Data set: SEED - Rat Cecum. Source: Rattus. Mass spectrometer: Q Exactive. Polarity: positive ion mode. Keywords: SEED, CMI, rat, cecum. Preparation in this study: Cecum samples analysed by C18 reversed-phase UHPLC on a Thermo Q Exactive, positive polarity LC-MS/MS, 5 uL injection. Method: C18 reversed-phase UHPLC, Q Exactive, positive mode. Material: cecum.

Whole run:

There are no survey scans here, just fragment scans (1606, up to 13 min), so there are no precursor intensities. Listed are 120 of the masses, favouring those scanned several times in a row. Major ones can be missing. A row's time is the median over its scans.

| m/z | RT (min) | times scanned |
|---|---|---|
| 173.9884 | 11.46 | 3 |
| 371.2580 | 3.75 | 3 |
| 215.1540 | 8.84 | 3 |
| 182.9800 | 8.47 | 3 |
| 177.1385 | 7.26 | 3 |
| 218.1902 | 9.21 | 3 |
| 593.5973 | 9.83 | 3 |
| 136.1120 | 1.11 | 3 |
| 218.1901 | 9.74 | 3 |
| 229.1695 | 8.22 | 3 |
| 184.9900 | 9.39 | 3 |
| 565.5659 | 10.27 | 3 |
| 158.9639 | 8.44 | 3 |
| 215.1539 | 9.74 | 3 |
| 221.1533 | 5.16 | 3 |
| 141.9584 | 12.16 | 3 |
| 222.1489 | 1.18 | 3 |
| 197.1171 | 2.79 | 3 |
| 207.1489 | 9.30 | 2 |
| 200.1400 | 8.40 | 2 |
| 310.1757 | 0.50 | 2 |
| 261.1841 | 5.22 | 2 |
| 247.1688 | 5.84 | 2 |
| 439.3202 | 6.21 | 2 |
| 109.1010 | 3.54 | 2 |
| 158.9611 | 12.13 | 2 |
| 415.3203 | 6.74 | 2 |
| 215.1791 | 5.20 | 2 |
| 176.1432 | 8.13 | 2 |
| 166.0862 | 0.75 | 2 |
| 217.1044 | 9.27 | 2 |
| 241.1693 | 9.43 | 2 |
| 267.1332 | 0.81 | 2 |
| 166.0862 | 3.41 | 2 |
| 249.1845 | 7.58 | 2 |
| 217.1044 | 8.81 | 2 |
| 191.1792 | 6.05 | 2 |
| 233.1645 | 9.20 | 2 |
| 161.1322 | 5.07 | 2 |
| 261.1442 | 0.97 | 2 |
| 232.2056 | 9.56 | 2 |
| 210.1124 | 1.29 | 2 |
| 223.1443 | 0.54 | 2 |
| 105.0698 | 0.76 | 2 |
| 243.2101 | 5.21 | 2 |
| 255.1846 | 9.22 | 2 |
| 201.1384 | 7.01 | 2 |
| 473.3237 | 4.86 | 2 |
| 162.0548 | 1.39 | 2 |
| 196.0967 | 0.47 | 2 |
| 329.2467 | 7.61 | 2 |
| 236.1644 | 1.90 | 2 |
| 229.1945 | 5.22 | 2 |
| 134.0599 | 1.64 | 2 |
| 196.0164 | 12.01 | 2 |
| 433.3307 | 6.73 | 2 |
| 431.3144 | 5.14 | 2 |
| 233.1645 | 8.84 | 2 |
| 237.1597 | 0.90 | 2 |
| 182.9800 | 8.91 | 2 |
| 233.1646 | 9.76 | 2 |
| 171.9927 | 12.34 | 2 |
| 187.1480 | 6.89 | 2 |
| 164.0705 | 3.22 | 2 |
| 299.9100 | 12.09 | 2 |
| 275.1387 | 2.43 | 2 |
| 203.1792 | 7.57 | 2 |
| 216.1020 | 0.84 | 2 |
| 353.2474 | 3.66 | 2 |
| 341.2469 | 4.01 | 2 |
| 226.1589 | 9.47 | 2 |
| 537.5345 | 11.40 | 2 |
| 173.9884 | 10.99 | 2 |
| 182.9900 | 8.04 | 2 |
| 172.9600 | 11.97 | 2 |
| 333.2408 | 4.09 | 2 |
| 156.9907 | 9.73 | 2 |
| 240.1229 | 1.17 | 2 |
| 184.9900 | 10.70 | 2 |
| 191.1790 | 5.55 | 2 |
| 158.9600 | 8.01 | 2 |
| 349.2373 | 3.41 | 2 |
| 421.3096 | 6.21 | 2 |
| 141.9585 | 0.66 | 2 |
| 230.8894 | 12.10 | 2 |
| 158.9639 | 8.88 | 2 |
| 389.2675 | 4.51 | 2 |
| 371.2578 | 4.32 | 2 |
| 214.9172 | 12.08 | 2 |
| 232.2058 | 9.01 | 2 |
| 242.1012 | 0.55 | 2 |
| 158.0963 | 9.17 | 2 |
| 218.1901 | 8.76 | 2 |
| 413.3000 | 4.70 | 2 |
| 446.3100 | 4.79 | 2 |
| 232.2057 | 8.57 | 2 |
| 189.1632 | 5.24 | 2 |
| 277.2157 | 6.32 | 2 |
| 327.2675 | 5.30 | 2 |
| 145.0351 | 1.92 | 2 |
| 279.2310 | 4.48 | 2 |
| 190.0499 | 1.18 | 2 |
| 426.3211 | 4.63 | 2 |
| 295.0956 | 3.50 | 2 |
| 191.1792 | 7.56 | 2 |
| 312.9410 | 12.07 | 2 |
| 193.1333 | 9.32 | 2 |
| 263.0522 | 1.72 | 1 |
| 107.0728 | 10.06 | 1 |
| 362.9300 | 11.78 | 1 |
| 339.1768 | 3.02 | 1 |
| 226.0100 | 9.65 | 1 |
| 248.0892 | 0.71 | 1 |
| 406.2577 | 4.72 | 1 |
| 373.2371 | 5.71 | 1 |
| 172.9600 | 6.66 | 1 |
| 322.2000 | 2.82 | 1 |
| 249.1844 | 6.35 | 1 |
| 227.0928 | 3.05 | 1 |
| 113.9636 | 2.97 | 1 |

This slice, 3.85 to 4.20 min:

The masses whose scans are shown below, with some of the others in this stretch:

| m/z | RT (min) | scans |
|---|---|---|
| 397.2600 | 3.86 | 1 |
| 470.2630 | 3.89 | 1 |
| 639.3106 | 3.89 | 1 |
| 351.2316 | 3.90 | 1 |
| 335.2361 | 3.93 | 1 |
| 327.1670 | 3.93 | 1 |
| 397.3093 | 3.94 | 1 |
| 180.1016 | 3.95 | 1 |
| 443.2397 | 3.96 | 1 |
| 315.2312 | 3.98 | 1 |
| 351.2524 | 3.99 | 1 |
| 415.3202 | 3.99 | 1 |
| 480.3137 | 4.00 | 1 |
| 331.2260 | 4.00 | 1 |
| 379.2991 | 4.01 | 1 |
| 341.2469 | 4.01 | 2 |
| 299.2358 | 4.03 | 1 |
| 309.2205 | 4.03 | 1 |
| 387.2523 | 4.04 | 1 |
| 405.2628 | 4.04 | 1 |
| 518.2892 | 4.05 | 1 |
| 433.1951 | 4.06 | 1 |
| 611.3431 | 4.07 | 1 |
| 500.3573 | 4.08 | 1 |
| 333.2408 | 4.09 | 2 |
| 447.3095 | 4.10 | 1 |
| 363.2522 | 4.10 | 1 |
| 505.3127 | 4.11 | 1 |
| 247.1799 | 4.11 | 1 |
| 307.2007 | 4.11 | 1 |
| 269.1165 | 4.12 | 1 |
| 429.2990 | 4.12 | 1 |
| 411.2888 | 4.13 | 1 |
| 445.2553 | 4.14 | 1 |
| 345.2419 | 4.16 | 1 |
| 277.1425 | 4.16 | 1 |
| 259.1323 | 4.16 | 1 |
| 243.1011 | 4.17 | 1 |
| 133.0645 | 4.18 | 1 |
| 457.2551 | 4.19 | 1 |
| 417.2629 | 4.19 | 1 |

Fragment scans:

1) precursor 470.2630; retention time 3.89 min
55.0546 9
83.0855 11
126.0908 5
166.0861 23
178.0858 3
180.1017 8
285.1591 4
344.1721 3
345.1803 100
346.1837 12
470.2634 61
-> Fragments with one fitting formula: 83.0855 C6H11+, 55.0546 C4H7+.

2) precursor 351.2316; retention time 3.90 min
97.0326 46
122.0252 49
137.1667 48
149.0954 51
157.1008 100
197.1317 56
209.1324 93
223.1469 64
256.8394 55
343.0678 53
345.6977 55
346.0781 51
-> Best ion formula, uncertain: C24H31O2+.
Possible structures (probability):
  0.10 CC(=O)OC1(C(C)=O)CCC2C3C=C(C)C4=CC(O)CCC4(C)C3CCC21C as [M+H-2H2O]+
  0.03 CC=CC(C)=CC=CC(C)=CC=CC=C(C)C=CC=C(C)C=COC=O as [M+H]+
  0.87 other
Peaks:
  149.0954 = C10H13O+
  157.1008 = C12H13+
  197.1317 = C15H17+
  209.1324 = C16H17+
  223.1469 = C17H19+

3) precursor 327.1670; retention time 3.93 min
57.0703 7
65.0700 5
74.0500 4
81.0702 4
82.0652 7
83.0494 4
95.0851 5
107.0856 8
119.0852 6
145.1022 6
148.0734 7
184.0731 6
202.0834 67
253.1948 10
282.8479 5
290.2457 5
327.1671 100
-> Best ion formula, uncertain: C17H24N2NaO3+.
Peaks:
  57.0703 = C4H9+
  81.0702 = C6H9+
  82.0652 = C5H8N+
  83.0494 = C5H7O+
  95.0851 = C7H11+
  107.0856 = C8H11+
  119.0852 = C9H11+
  148.0734 = C7H11NNaO+
  202.0834 = C10H13NNaO2+
  327.1671 = precursor

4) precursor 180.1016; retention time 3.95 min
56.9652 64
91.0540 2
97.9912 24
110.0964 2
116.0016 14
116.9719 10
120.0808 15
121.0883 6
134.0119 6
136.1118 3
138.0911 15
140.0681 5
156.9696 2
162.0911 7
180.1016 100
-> Composition C10H14NO2+; not identified further.

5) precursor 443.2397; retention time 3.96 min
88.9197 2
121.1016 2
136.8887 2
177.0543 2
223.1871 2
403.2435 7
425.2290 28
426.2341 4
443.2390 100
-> C24H36NaO6+; most likely C24H36O6 as [M+Na]+. No structure assigned.
Peaks:
  121.1016 = C9H13+
  177.0543 = C10H9O3+
  425.2290 = C24H34NaO5+ (loss of H2O)
  443.2390 = precursor

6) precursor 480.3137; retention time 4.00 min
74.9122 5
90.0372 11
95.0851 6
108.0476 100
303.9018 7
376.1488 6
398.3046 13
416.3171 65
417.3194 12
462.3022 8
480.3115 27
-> C27H46NO4S+; most likely C27H45NO4S as [M+H]+. No structure assigned. Class: Steroids and steroid derivatives.
Possible structures for C27H45NO4S [M+H]+ (probability):
  0.17 CC(CCC(=O)NCCS(C)=O)C1CCC2C3C(=O)CC4CC(O)CCC4(C)C3CCC12C (in silico)
  0.83 other
Peaks:
  90.0372 = C3H8NS+
  95.0851 = C7H11+
  108.0476 = C3H10NOS+
  398.3046 = C26H40NO2+
  462.3022 = C27H44NO3S+ (loss of H2O)
  480.3115 = precursor

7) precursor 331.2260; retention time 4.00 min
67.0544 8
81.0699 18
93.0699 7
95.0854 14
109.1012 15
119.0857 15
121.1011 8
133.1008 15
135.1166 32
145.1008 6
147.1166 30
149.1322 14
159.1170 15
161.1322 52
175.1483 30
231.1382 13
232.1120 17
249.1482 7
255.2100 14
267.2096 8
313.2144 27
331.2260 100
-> Composition C21H31O3+; not identified further. Class: Steroids and steroid derivatives.
Peaks:
  67.0544 = C5H7+
  81.0699 = C6H9+
  93.0699 = C7H9+
  95.0854 = C7H11+
  109.1012 = C8H13+
  119.0857 = C9H11+
  121.1011 = C9H13+
  133.1008 = C10H13+
  135.1166 = C10H15+
  145.1008 = C11H13+
  147.1166 = C11H15+
  149.1322 = C11H17+
  159.1170 = C12H15+
  161.1322 = C12H17+
  175.1483 = C13H19+
  231.1382 = C15H19O2+
  249.1482 = C15H21O3+ (loss of C6H10)
  255.2100 = C19H27+ (loss of C2H4O3)
  267.2096 = C20H27+ (loss of CH2O2 + H2O)
  313.2144 = C21H29O2+ (loss of H2O)
  331.2260 = precursor

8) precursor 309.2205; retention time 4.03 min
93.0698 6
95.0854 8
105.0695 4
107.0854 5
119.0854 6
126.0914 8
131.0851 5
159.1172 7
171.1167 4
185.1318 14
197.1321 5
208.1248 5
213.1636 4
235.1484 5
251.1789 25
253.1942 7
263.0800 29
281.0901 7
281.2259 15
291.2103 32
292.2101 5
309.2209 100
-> Composition C22H29O+; not identified further.
Peaks:
  93.0698 = C7H9+
  95.0854 = C7H11+
  105.0695 = C8H9+
  107.0854 = C8H11+
  119.0854 = C9H11+
  131.0851 = C10H11+
  159.1172 = C12H15+
  171.1167 = C13H15+
  185.1318 = C14H17+
  197.1321 = C15H17+
  208.1248 = C16H16+•
  213.1636 = C16H21+ (loss of C6H8O)
  235.1484 = C18H19+ (loss of C4H10O)
  251.1789 = C19H23+ (loss of C3H6O)
  253.1942 = C19H25+ (loss of C3H4O)
  281.2259 = C21H29+ (loss of CO)
  291.2103 = C22H27+ (loss of H2O)
  309.2209 = precursor

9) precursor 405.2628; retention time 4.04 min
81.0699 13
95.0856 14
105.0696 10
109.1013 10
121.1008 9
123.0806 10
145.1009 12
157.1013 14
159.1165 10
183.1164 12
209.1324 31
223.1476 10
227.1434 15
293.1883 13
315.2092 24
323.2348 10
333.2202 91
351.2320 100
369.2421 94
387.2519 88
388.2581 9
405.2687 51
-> C24H36O5, [M+H]+: 3a-7,12-diketo-cholanic-acid or an isomer (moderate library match). CC(CCC(=O)O)C1CCC2C3C(=O)CC4CC(O)CCC4(C)C3CC(=O)C12C. (Steroids and steroid derivatives).
Peaks:
  95.0856 = C7H11+
  105.0696 = C8H9+
  109.1013 = C8H13+
  121.1008 = C9H13+
  145.1009 = C11H13+
  157.1013 = C12H13+
  159.1165 = C12H15+
  183.1164 = C14H15+
  209.1324 = C16H17+
  227.1434 = C16H19O+
  351.2320 = C24H31O2+ (loss of 3 H2O)
  369.2421 = C24H33O3+ (loss of 2 H2O)

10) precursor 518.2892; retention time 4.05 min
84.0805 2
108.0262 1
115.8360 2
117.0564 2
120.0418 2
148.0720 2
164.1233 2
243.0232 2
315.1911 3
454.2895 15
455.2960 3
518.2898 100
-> Best ion formula, uncertain: C27H45NNaO5S+. A better scan would help confirm this.

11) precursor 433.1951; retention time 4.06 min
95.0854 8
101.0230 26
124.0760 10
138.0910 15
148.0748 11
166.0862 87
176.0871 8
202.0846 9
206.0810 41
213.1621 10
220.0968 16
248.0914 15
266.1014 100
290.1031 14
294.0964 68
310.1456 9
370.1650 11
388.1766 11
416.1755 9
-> Composition C22H29N2O7+; not identified further.
Peaks:
  95.0854 = C7H11+
  101.0230 = C4H5O3+
  124.0760 = C7H10NO+
  138.0910 = C8H12NO+
  148.0748 = C9H10NO+
  166.0862 = C9H12NO2+
  206.0810 = C11H12NO3+
  220.0968 = C12H14NO3+
  248.0914 = C13H14NO4+
  266.1014 = C13H16NO5+
  290.1031 = C15H16NO5+
  294.0964 = C14H16NO6+
  370.1650 = C21H24NO5+ (loss of CH5NO2)
  388.1766 = C21H26NO6+ (loss of CH3NO)

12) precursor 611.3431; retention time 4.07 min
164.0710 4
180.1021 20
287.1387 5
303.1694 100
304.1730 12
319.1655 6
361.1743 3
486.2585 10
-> C33H47N4O7+; most likely C33H46N4O7 as [M+H]+. No structure assigned. A better scan would help confirm this.
Peaks:
  180.1021 = C10H14NO2+
  287.1387 = C16H19N2O3+
  303.1694 = C17H23N2O3+
  319.1655 = C17H23N2O4+
  486.2585 = C26H36N3O6+

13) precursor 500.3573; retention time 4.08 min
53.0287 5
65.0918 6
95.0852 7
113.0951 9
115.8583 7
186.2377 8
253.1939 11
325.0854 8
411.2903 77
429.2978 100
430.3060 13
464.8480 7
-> C27H50NO7+; most likely C27H46O7 as [M+NH4]+. No structure assigned. Class: Steroids and steroid derivatives.
Possible structures for C27H46O7 [M+NH4]+ (probability):
  0.09 CC(CCC(O)C(C)C(=O)O)C1CCC2C3C(O)CC4CC(O)CC(O)C4(C)C3CC(O)C12C
  0.06 CC(CCC(O)C(C)C(=O)O)C1CCC2C3C(O)C(O)C4CC(O)CCC4(C)C3CC(O)C12C
  0.85 other
Peaks:
  95.0852 = C7H11+
  113.0951 = C7H13O+
  253.1939 = C19H25+
  411.2903 = C27H39O3+
  429.2978 = C27H41O4+
  430.3060 = C27H42O4+•

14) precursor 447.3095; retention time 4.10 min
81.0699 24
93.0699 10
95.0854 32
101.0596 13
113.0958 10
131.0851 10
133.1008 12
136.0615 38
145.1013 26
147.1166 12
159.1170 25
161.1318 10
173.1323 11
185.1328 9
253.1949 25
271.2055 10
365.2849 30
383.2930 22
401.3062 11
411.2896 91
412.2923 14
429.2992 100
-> Composition C27H43O5+; not identified further.
Peaks:
  81.0699 = C6H9+
  93.0699 = C7H9+
  95.0854 = C7H11+
  101.0596 = C5H9O2+
  113.0958 = C7H13O+
  131.0851 = C10H11+
  133.1008 = C10H13+
  145.1013 = C11H13+
  147.1166 = C11H15+
  159.1170 = C12H15+
  161.1318 = C12H17+
  173.1323 = C13H17+
  185.1328 = C14H17+
  253.1949 = C19H25+
  271.2055 = C19H27O+
  365.2849 = C26H37O+
  383.2930 = C26H39O2+ (loss of CH2O2 + H2O)
  401.3062 = C26H41O3+ (loss of CH2O2)
  411.2896 = C27H39O3+ (loss of 2 H2O)
  429.2992 = C27H41O4+ (loss of H2O)

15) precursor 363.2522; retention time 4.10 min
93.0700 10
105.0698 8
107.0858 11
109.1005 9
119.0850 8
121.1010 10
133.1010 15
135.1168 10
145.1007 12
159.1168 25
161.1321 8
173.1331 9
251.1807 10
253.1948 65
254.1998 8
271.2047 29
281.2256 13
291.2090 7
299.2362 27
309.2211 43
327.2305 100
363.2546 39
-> C22H35O4+; most likely C22H34O4 as [M+H]+. No structure assigned.
Possible structures (probability):
  0.12 Dinorhyocholic acid, CC(C(=O)O)C1CCC2C3C(O)C(O)C4CC(O)CCC4(C)C3CCC12C as [M+H-H2O]+
  0.09 CC1C(=O)OC2CC3C4CCC5CC(O)C(O)CC5(C)C4CCC3(C)C21 as [M+H]+
  0.08 CC(C(=O)O)C1CCC2C3CCC4CC(O)CCC4(C)C3C(=O)CC12C as [M+H]+
  0.07 Dinoravicholic acid, CC(C(=O)O)C1C(O)CC2C3C(O)CC4CC(O)CCC4(C)C3CCC21C as [M+H-H2O]+
  0.64 other
Peaks:
  93.0700 = C7H9+
  105.0698 = C8H9+
  107.0858 = C8H11+
  109.1005 = C8H13+
  119.0850 = C9H11+
  121.1010 = C9H13+
  133.1010 = C10H13+
  135.1168 = C10H15+
  145.1007 = C11H13+
  159.1168 = C12H15+
  161.1321 = C12H17+
  173.1331 = C13H17+
  253.1948 = C19H25+
  271.2047 = C19H27O+ (loss of C3H8O3)
  281.2256 = C21H29+
  299.2362 = C21H31O+ (loss of CH2O2 + H2O)
  309.2211 = C22H29O+ (loss of 3 H2O)
  327.2305 = C22H31O2+ (loss of 2 H2O)
  363.2546 = precursor

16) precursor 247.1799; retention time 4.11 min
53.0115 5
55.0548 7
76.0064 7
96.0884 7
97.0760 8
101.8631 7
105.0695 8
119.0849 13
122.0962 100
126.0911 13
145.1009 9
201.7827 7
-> C15H23N2O+; most likely C15H22N2O as [M+H]+. No structure assigned.
Peaks:
  55.0548 = C4H7+
  97.0760 = C5H9N2+
  105.0695 = C8H9+
  119.0849 = C9H11+
  122.0962 = C8H12N+
  126.0911 = C7H12NO+
  145.1009 = C11H13+

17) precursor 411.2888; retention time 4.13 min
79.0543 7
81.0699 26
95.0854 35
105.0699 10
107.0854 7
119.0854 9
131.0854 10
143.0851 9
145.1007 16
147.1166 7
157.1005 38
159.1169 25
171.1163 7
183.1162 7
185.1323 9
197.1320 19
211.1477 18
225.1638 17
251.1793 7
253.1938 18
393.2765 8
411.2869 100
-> Composition C27H39O3+; not identified further.
Peaks:
  79.0543 = C6H7+
  81.0699 = C6H9+
  95.0854 = C7H11+
  105.0699 = C8H9+
  107.0854 = C8H11+
  119.0854 = C9H11+
  131.0854 = C10H11+
  143.0851 = C11H11+
  145.1007 = C11H13+
  147.1166 = C11H15+
  157.1005 = C12H13+
  159.1169 = C12H15+
  171.1163 = C13H15+
  183.1162 = C14H15+
  185.1323 = C14H17+
  197.1320 = C15H17+
  211.1477 = C16H19+
  225.1638 = C17H21+
  251.1793 = C19H23+
  253.1938 = C19H25+
  411.2869 = precursor

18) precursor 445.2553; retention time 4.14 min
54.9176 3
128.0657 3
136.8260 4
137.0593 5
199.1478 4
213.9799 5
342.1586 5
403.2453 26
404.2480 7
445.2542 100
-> Best ion formula, uncertain: C24H38NaO6+.
Possible structures for C24H38O6 [M+Na]+ (probability):
  0.15 CCCCCCCCCCCC(Cc1cc(O)cc(OC)c1OC(C)=O)OC(C)=O
  0.85 other
Peaks:
  137.0593 = C8H9O2+
  199.1478 = C15H19+
  403.2453 = C22H36NaO5+ (loss of C2H2O)
  445.2542 = precursor

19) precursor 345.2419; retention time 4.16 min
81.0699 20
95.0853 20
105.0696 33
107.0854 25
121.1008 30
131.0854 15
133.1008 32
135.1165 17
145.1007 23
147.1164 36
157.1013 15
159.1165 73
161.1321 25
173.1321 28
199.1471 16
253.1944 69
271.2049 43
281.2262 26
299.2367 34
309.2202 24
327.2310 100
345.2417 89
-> Elutes with scan 15, and the two masses fit one molecule, C22H34O4, as [M+H]+ there and [M+H-H2O]+ here. So this ion is probably C22H33O3+.
Possible structures (probability):
  0.17 Dinorhyocholic acid, CC(C(=O)O)C1CCC2C3C(O)C(O)C4CC(O)CCC4(C)C3CCC12C as [M+H-2H2O]+
  0.09 CC1C(=O)OC2CC3C4CCC5CC6OC6CC5(C)C4CCC3(C)C21 as [M+H]+
  0.07 CC1C(=O)OC2CC3C4CCC5CC(O)C(O)CC5(C)C4CCC3(C)C21 as [M+H-H2O]+
  0.04 CC(C(=O)O)C1CCC2C3CC(=O)C45CC4CCC5(C)C3CCC12C as [M+H]+
  0.04 CC1C(=O)OC2CC3C4CCC5CC(=O)CCC5(C)C4CCC3(C)C21 as [M+H]+
  0.59 other
Peaks:
  81.0699 = C6H9+
  95.0853 = C7H11+
  105.0696 = C8H9+
  107.0854 = C8H11+
  121.1008 = C9H13+
  131.0854 = C10H11+
  133.1008 = C10H13+
  135.1165 = C10H15+
  145.1007 = C11H13+
  147.1164 = C11H15+
  157.1013 = C12H13+
  159.1165 = C12H15+
  161.1321 = C12H17+
  173.1321 = C13H17+
  199.1471 = C15H19+
  253.1944 = C19H25+ (loss of C3H8O3)
  271.2049 = C19H27O+ (loss of C3H6O2)
  281.2262 = C21H29+ (loss of CH2O2 + H2O)
  299.2367 = C21H31O+ (loss of CH2O2)
  309.2202 = C22H29O+ (loss of 2 H2O)
  327.2310 = C22H31O2+ (loss of H2O)
  345.2417 = precursor

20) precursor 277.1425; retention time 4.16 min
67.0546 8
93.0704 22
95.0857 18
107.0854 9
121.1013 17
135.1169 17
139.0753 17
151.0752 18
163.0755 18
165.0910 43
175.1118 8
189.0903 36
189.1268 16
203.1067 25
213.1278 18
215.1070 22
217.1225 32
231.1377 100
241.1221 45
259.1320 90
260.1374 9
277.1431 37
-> C16H21O4+; most likely C16H20O4 as [M+H]+. No structure assigned.
Possible structures (probability):
  0.21 CC1=C(C)C(=O)C(CCC2(C)CCC(=O)O2)=C(C)C1=O as [M+H]+
  0.16 CC(=CCC1=C(C)C(=O)C(C)=C(C)C1=O)CCC(=O)O as [M+H]+
  0.07 Tocopheronic acid, CC1=C(C)C(=O)C(CCC(C)(O)CCC(=O)O)=C(C)C1=O as [M+H-H2O]+
  0.56 other
Peaks:
  67.0546 = C5H7+
  93.0704 = C7H9+
  95.0857 = C7H11+
  107.0854 = C8H11+
  121.1013 = C9H13+
  135.1169 = C10H15+
  139.0753 = C8H11O2+
  151.0752 = C9H11O2+
  163.0755 = C10H11O2+
  165.0910 = C10H13O2+
  175.1118 = C12H15O+
  189.0903 = C12H13O2+ (loss of C4H8O2)
  189.1268 = C13H17O+ (loss of C3H4O3)
  203.1067 = C13H15O2+ (loss of C3H6O2)
  213.1278 = C15H17O+ (loss of CH2O2 + H2O)
  215.1070 = C14H15O2+ (loss of C2H6O2)
  217.1225 = C14H17O2+ (loss of C2H4O2)
  231.1377 = C15H19O2+ (loss of CH2O2)
  241.1221 = C16H17O2+ (loss of 2 H2O)
  259.1320 = C16H19O3+ (loss of H2O)
  277.1431 = precursor

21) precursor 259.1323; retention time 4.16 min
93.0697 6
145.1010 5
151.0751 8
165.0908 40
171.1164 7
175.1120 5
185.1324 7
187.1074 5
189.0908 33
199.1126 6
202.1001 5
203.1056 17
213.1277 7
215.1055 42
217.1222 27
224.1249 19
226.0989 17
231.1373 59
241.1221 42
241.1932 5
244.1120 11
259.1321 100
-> Appears at about the same time as scan 20, and the two masses fit one molecule, C16H20O4, as [M+H]+ there and [M+H-H2O]+ here. The ion is then C16H19O3+.
Peaks:
  93.0697 = C7H9+
  145.1010 = C11H13+
  151.0751 = C9H11O2+
  165.0908 = C10H13O2+ (loss of C6H6O)
  171.1164 = C13H15+ (loss of C3H4O3)
  175.1120 = C12H15O+ (loss of C4H4O2)
  185.1324 = C14H17+ (loss of C2H2O3)
  189.0908 = C12H13O2+ (loss of C4H6O)
  203.1056 = C13H15O2+ (loss of C3H4O)
  213.1277 = C15H17O+ (loss of CH2O2)
  215.1055 = C14H15O2+ (loss of C2H4O)
  217.1222 = C14H17O2+ (loss of C2H2O)
  226.0989 = C15H14O2+•
  231.1373 = C15H19O2+ (loss of CO)
  241.1221 = C16H17O2+ (loss of H2O)
  259.1321 = precursor

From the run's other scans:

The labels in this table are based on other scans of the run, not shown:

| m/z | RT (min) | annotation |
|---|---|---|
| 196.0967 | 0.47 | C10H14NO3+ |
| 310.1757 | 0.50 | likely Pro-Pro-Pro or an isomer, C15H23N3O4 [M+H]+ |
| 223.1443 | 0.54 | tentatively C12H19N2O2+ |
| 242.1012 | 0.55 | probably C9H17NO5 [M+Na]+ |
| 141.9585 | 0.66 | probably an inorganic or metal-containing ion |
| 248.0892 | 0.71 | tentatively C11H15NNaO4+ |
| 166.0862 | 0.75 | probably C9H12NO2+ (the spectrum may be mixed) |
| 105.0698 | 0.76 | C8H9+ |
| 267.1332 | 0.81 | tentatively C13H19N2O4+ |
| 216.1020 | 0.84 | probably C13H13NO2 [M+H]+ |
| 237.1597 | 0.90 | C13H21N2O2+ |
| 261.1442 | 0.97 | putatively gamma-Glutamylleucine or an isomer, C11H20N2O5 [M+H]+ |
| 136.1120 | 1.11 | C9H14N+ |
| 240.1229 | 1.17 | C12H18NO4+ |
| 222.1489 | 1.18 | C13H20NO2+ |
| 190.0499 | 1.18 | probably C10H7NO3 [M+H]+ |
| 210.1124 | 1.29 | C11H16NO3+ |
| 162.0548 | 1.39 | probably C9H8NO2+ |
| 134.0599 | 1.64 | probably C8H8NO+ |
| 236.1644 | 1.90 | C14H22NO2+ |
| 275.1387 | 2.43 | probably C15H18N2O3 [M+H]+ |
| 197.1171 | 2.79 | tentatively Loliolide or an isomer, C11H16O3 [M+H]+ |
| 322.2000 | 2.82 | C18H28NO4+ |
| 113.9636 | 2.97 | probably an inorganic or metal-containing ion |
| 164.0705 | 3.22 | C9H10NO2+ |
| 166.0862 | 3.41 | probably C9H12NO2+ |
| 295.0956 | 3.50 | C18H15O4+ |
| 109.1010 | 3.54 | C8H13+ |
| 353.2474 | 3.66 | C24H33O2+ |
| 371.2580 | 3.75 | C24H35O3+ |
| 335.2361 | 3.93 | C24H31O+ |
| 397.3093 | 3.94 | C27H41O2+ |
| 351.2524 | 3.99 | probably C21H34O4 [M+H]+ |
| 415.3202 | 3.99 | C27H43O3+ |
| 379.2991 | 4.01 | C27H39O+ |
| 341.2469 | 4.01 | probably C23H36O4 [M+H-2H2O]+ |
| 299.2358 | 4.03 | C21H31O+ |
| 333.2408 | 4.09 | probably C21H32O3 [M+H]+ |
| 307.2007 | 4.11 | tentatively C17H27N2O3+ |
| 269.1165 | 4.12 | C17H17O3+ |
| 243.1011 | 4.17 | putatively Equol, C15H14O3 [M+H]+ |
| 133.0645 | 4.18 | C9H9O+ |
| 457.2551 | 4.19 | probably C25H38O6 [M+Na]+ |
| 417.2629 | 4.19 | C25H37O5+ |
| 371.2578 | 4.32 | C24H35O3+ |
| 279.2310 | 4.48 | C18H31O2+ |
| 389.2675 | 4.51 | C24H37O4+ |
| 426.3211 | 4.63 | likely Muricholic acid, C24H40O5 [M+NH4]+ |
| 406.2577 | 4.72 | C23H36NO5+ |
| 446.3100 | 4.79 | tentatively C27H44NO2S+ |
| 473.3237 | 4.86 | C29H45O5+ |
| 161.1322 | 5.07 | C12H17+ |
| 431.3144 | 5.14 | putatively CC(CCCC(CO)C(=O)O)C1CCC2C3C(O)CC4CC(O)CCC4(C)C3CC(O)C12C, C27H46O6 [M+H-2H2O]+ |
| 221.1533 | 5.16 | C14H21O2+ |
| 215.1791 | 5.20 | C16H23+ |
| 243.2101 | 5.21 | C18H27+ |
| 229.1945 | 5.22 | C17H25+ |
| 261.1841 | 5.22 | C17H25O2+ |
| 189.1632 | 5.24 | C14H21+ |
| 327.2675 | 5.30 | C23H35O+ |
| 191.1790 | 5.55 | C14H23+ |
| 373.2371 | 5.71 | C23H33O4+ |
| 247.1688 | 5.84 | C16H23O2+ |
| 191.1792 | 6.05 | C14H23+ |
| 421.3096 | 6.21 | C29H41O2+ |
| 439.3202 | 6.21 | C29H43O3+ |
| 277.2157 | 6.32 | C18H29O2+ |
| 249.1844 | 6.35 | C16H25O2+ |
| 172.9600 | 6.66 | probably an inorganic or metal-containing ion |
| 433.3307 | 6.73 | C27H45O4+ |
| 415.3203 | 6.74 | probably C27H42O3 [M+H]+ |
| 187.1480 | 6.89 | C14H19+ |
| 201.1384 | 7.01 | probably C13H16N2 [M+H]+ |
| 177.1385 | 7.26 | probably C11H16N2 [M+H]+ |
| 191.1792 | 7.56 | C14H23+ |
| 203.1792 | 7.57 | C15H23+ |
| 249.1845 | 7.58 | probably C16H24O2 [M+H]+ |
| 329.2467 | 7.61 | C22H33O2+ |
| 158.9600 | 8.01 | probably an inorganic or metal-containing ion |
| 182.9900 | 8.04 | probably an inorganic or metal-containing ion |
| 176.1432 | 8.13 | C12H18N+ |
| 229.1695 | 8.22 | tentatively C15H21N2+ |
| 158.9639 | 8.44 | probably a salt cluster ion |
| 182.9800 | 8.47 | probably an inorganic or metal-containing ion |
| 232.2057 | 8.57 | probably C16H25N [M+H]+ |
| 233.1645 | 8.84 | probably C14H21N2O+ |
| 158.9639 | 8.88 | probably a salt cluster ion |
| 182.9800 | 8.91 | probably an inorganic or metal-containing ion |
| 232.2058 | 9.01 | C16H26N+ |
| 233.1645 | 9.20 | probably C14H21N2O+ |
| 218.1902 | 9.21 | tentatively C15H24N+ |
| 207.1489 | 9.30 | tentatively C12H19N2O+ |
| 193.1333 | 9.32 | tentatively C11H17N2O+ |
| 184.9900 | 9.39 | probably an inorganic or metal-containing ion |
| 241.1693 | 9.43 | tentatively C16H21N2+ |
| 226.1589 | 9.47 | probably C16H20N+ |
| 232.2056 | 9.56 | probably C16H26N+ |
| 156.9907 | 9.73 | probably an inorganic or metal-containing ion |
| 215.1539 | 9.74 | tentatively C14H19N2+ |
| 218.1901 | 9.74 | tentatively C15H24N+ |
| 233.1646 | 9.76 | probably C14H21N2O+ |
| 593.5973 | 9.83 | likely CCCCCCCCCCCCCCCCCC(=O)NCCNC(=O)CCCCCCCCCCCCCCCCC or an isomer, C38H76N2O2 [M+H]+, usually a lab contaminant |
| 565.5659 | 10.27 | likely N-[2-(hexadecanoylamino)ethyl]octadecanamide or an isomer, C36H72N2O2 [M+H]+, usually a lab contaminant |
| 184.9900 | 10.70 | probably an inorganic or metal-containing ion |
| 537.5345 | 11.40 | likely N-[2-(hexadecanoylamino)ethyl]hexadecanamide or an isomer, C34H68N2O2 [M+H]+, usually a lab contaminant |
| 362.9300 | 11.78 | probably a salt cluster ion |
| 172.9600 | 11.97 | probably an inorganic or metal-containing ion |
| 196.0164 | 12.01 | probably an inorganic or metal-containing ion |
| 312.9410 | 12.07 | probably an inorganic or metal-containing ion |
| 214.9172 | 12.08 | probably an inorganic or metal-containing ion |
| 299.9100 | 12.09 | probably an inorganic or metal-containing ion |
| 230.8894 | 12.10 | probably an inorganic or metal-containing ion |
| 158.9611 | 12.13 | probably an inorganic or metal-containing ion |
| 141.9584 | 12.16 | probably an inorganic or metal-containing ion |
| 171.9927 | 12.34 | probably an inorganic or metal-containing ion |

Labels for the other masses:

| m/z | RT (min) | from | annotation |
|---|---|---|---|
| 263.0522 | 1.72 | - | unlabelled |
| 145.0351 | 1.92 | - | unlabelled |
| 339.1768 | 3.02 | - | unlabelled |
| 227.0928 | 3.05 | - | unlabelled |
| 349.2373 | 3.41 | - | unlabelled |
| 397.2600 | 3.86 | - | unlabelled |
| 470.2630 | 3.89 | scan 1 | unlabelled |
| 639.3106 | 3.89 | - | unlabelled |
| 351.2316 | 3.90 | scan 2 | tentatively C24H31O2+ |
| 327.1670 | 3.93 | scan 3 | tentatively C17H24N2NaO3+ |
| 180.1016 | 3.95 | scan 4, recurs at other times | probably C10H14NO2+ (perhaps background, or a peak's tail) |
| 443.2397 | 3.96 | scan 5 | probably C24H36O6 [M+Na]+ |
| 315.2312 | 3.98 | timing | probably [M+H-2H2O]+ of the molecule that gives 351.2524 (C21H34O4) |
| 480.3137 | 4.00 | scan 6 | probably C27H45NO4S [M+H]+ |
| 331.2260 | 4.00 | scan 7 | C21H31O3+ |
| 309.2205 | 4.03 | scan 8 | C22H29O+ |
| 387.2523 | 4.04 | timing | probably [M+H-H2O]+ of the molecule that gives 405.2628 (tentatively 3a-7,12-diketo-cholanic-acid or an isomer) |
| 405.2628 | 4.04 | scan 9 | tentatively 3a-7,12-diketo-cholanic-acid or an isomer, C24H36O5 [M+H]+ |
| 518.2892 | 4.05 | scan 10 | tentatively C27H45NNaO5S+ |
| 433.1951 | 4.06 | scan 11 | C22H29N2O7+ |
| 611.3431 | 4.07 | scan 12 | probably C33H46N4O7 [M+H]+ |
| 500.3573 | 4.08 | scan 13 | probably C27H46O7 [M+NH4]+ |
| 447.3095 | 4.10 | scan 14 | C27H43O5+ |
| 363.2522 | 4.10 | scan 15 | probably C22H34O4 [M+H]+ |
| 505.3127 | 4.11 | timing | probably [M+Na]+ of the molecule that gives 500.3573 (C27H46O7) |
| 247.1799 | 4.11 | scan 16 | probably C15H22N2O [M+H]+ |
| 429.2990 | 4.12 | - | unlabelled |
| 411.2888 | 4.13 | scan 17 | C27H39O3+ |
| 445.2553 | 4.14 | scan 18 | tentatively C24H38NaO6+ |
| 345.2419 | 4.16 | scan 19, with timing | probably [M+H-H2O]+ of the molecule that gives 363.2522 (C22H34O4) |
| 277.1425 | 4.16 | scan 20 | probably C16H20O4 [M+H]+ |
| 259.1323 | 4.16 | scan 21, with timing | probably [M+H-H2O]+ of the molecule that gives 277.1425 (C16H20O4) |
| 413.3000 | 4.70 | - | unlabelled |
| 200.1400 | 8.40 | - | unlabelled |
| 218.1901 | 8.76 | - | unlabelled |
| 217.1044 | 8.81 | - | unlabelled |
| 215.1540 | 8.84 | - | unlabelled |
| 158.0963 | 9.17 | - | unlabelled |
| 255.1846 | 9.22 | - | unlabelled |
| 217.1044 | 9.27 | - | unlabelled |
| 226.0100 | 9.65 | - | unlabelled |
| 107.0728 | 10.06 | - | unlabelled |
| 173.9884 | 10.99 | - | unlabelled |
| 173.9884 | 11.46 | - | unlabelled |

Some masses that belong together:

- At 3.99 min, 2 masses probably come from one molecule, C21H34O4: 351.2524 [M+H]+ and 315.2312 [M+H-2H2O]+.
- At 4.04 min, 2 masses probably come from one molecule, tentatively 3a-7,12-diketo-cholanic-acid or an isomer (C24H36O5): 405.2628 [M+H]+ and 387.2523 [M+H-H2O]+.
- At 4.08 min, 2 masses probably come from one molecule, C27H46O7: 500.3573 [M+NH4]+ and 505.3127 [M+Na]+.
- At 4.10 min, 2 masses probably come from one molecule, C22H34O4: 363.2522 [M+H]+ and 345.2419 [M+H-H2O]+.
- At 4.16 min, 2 masses probably come from one molecule, C16H20O4: 277.1425 [M+H]+ and 259.1323 [M+H-H2O]+.